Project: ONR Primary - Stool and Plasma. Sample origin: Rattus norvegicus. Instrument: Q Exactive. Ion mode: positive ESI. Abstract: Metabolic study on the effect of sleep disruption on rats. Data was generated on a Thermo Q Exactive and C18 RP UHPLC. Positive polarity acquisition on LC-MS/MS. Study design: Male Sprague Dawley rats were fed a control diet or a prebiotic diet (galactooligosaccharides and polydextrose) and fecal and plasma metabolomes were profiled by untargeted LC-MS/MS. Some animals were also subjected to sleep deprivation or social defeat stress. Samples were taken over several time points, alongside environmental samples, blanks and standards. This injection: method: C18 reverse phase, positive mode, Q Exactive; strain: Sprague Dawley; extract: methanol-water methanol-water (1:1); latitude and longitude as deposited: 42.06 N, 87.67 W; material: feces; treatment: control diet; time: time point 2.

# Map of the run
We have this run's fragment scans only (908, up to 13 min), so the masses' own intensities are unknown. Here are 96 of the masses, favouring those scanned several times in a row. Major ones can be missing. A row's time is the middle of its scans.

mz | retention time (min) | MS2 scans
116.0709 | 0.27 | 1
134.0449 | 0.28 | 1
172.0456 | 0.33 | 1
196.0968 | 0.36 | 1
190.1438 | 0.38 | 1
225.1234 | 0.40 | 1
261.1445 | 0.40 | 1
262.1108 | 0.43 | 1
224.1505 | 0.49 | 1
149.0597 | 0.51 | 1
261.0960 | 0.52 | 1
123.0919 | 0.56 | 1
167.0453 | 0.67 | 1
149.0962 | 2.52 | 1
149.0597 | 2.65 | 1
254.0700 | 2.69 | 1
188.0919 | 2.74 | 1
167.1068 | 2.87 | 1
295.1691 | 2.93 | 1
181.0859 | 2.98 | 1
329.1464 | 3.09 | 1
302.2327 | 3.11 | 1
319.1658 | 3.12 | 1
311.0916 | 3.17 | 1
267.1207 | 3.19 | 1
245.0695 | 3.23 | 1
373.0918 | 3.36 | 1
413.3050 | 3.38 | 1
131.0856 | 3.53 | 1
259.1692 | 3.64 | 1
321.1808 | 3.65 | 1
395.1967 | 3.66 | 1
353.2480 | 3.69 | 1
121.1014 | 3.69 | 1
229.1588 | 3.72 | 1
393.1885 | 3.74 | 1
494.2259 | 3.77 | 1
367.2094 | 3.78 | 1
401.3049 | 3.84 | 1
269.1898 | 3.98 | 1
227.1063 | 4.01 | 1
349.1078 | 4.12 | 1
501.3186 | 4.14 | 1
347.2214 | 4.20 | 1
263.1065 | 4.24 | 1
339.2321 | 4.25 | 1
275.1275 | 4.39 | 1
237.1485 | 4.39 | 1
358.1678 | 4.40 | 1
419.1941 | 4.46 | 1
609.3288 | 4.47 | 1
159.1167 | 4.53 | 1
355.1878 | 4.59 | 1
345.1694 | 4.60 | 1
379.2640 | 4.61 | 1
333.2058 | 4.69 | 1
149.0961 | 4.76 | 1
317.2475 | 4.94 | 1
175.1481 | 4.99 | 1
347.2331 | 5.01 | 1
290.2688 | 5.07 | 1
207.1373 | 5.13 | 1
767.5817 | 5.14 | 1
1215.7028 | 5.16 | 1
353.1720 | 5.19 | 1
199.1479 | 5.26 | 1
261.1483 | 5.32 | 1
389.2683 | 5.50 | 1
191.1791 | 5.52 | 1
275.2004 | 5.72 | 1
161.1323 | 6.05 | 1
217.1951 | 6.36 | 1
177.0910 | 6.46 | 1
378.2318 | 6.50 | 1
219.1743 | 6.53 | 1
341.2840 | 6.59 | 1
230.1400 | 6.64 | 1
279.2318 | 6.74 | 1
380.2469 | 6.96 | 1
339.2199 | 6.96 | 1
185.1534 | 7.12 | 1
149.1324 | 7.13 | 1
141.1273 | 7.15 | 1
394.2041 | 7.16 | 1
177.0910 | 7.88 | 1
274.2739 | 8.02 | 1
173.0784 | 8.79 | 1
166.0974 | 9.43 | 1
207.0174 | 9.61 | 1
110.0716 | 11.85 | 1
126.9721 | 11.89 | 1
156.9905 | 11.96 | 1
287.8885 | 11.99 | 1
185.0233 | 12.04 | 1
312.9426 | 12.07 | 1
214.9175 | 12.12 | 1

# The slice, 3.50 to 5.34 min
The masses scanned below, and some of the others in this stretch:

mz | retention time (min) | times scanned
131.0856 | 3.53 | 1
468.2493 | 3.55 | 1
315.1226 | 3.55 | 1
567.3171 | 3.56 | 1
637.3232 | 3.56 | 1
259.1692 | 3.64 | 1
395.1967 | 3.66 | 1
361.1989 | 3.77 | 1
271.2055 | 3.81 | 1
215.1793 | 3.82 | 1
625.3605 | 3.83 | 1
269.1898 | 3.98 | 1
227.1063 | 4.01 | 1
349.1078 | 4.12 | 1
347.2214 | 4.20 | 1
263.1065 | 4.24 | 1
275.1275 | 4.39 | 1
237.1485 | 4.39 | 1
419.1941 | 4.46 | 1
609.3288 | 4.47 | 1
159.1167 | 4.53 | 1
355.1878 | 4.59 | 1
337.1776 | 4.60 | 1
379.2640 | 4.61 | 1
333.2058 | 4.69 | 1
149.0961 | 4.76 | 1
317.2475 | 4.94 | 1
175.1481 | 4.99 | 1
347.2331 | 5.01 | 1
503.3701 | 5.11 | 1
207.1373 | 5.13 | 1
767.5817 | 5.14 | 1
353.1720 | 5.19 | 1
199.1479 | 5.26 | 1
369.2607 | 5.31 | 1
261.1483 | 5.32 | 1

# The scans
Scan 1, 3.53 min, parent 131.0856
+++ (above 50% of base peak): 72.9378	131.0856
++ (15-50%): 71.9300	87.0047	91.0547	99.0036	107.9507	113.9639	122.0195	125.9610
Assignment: Small ions: 91.0547 C7H7+.

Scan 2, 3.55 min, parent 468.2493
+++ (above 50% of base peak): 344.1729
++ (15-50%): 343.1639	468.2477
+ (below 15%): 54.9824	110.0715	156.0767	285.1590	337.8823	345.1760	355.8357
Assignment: Ion formula probably C26H34N3O5+. May be an in-source fragment. (p = 0.73).
Peaks: 468.2477 precursor; 344.1729 C19H24N2O4+•; 156.0767 C6H10N3O2+; 110.0715 C5H8N3+

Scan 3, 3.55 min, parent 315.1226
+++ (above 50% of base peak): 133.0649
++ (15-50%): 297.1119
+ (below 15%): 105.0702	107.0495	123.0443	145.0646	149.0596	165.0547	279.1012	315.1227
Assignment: Ion C18H19O5+, likely [M+H]+ of C18H18O5; structure open. (p = 0.98). Class: Furanoid lignans.
Possible structures for C18H18O5 [M+H]+ (probability): 5-Hydroxyenterolactone, O=C1OCC(Cc2cccc(O)c2)C1Cc1cc(O)cc(O)c1 26%; 4'-Hydroxyenterolactone, O=C1OCC(Cc2ccc(O)c(O)c2)C1Cc1cccc(O)c1 10%; 4-Hydroxyenterolactone, O=C1OCC(Cc2cccc(O)c2)C1Cc1ccc(O)c(O)c1 8%; 6'-Hydroxyenterolactone, O=C1OCC(Cc2cc(O)ccc2O)C1Cc1cccc(O)c1 4%; 6-Hydroxyenterolactone, O=C1OCC(Cc2cccc(O)c2)C1Cc1cc(O)ccc1O 4%; none of these 48%
Peaks: 315.1227 precursor; 297.1119 C18H17O4+ (loss of H2O); 279.1012 C18H15O3+ (loss of 2 H2O); 165.0547 C9H9O3+; 149.0596 C9H9O2+; 145.0646 C10H9O+; 133.0649 C9H9O+; 123.0443 C7H7O2+; 107.0495 C7H7O+; 105.0702 C8H9+

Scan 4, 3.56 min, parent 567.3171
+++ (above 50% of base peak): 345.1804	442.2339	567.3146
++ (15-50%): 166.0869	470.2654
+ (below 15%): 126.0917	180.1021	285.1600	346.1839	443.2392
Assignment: Ranked ion formulas (unconfirmed): C31H43N4O6+ 0.11. Small ions: 166.0869 C9H12NO2+, 126.0917 C7H12NO+.

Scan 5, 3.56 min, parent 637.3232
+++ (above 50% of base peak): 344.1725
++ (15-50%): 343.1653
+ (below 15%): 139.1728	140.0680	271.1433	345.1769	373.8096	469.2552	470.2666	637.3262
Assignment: Ion formula probably C34H45N4O8+. This ion alone may not settle the call. (p = 0.68).
Peaks: 637.3262 precursor; 469.2552 C23H37N2O8+; 344.1725 C19H24N2O4+•; 343.1653 C19H23N2O4+

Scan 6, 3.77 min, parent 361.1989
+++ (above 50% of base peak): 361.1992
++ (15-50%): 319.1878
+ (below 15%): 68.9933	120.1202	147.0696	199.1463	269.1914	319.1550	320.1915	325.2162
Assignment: Ion formula probably C19H30NaO5+. A better scan would help confirm this. (p = 0.80).
Peaks: 361.1992 precursor; 319.1878 C17H28NaO4+ (loss of C2H2O); 269.1914 C19H25O+

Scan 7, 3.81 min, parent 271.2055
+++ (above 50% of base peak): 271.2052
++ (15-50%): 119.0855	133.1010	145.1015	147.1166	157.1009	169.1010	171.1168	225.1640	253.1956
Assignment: The ion is C19H27O+. (p = 1.00).
Possible structures (probability): Dehydroepiandrosterone, CC12CCC3C(CC=C4CC(O)CCC43C)C1CCC2=O as [M+H-H2O]+ 48%; CC12CCC3C(=CC=C4CCCCC43C)C1CCC2=O as [M+H]+ 10%; CC12CCC3C(CC(O)C4=CCCCC43C)C1CCC2=O as [M+H-H2O]+ 5%; CC1=CC2=CCC3C(CCC4(C)C(=O)CCC34)C2CC1 as [M+H]+ 5%; Xylarilongipin A, CC12CCC3(CC1)C(=CC1OCC4(O)CCCC3(C)C14)C2 as [M+H-H2O]+ 5%; none of these 27%
Peaks: 271.2052 precursor; 253.1956 C19H25+ (loss of H2O); 225.1640 C17H21+ (loss of C2H6O); 171.1168 C13H15+; 169.1010 C13H13+; 157.1009 C12H13+; 147.1166 C11H15+; 145.1015 C11H13+; 133.1010 C10H13+; 119.0855 C9H11+

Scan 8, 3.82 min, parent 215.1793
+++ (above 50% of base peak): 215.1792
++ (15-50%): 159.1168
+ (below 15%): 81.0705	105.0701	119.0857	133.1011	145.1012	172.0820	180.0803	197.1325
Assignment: The ion is C16H23+. (p = 0.98).
Peaks: 215.1792 precursor; 159.1168 C12H15+ (loss of C4H8); 145.1012 C11H13+ (loss of C5H10); 133.1011 C10H13+ (loss of C6H10); 119.0857 C9H11+ (loss of C7H12); 105.0701 C8H9+; 81.0705 C6H9+

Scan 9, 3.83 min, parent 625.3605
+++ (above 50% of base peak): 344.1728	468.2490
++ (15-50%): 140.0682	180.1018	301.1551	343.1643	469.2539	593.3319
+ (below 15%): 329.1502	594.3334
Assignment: Ion C34H49N4O7+, likely [M+H]+ of C34H48N4O7; structure open. (p = 0.97). Class: Tetrapyrroles and derivatives.
Peaks: 468.2490 C26H34N3O5+; 344.1728 C19H24N2O4+•; 343.1643 C16H25NO7+•; 329.1502 C18H21N2O4+; 301.1551 C17H21N2O3+; 180.1018 C10H14NO2+

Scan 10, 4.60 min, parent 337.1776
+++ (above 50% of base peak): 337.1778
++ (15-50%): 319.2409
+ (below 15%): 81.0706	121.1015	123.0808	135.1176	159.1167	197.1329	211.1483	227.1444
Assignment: Ion formula probably C20H26NaO3+. A better scan would help confirm this. (p = 0.83).
Possible structures for C20H26O3 [M+Na]+ (probability): 4-Oxoretinoic acid, CC(C=CC1=C(C)C(=O)CCC1(C)C)=CC=CC(C)=CC(=O)O 26%; none of these 74%
Peaks: 337.1778 precursor; 227.1444 C16H19O+; 211.1483 C16H19+; 197.1329 C15H17+; 159.1167 C12H15+; 135.1176 C10H15+; 123.0808 C8H11O+; 121.1015 C9H13+; 81.0706 C6H9+

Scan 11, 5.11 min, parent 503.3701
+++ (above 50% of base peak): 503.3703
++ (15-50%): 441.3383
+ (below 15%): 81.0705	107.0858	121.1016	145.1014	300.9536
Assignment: Ranked ion formulas (unconfirmed): C29H52NaO5+ 0.12. Small ions: 145.1014 C11H13+, 121.1016 C9H13+, 107.0858 C8H11+, 81.0705 C6H9+.

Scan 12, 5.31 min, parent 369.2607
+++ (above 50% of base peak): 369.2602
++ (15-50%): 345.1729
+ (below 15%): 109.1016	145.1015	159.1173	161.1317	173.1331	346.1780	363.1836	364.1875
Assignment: Small ions: 173.1331 C13H17+, 159.1173 C12H15+, 145.1015 C11H13+, 109.1016 C8H13+.

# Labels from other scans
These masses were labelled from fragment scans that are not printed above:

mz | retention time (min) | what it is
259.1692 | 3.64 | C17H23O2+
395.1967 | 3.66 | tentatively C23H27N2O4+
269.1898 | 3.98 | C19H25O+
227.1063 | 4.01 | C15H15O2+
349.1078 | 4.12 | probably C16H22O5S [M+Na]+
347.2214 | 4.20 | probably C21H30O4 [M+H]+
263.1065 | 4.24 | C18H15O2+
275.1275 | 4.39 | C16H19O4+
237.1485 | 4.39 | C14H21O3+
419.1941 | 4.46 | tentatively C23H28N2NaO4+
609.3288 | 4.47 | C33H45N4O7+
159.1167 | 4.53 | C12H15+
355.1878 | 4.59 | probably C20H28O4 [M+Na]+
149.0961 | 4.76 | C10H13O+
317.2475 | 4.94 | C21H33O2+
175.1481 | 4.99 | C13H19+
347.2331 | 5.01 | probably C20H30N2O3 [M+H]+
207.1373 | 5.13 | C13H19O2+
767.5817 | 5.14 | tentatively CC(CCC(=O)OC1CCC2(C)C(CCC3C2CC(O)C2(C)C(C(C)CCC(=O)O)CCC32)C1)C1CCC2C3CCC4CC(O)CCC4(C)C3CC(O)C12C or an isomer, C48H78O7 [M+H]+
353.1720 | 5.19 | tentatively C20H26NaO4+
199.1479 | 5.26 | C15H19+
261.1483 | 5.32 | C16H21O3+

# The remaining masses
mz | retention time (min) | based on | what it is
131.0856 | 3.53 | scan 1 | unlabelled
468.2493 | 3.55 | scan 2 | tentatively C26H34N3O5+
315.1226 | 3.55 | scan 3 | probably C18H18O5 [M+H]+
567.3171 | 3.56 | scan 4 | unlabelled
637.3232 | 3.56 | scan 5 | tentatively C34H45N4O8+
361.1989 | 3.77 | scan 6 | tentatively C19H30NaO5+
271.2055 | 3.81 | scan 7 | C19H27O+
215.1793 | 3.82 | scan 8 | C16H23+
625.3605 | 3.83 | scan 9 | probably C34H48N4O7 [M+H]+
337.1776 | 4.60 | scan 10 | tentatively C20H26NaO3+
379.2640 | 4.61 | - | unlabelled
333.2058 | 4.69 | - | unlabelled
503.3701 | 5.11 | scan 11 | unlabelled
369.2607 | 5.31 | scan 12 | unlabelled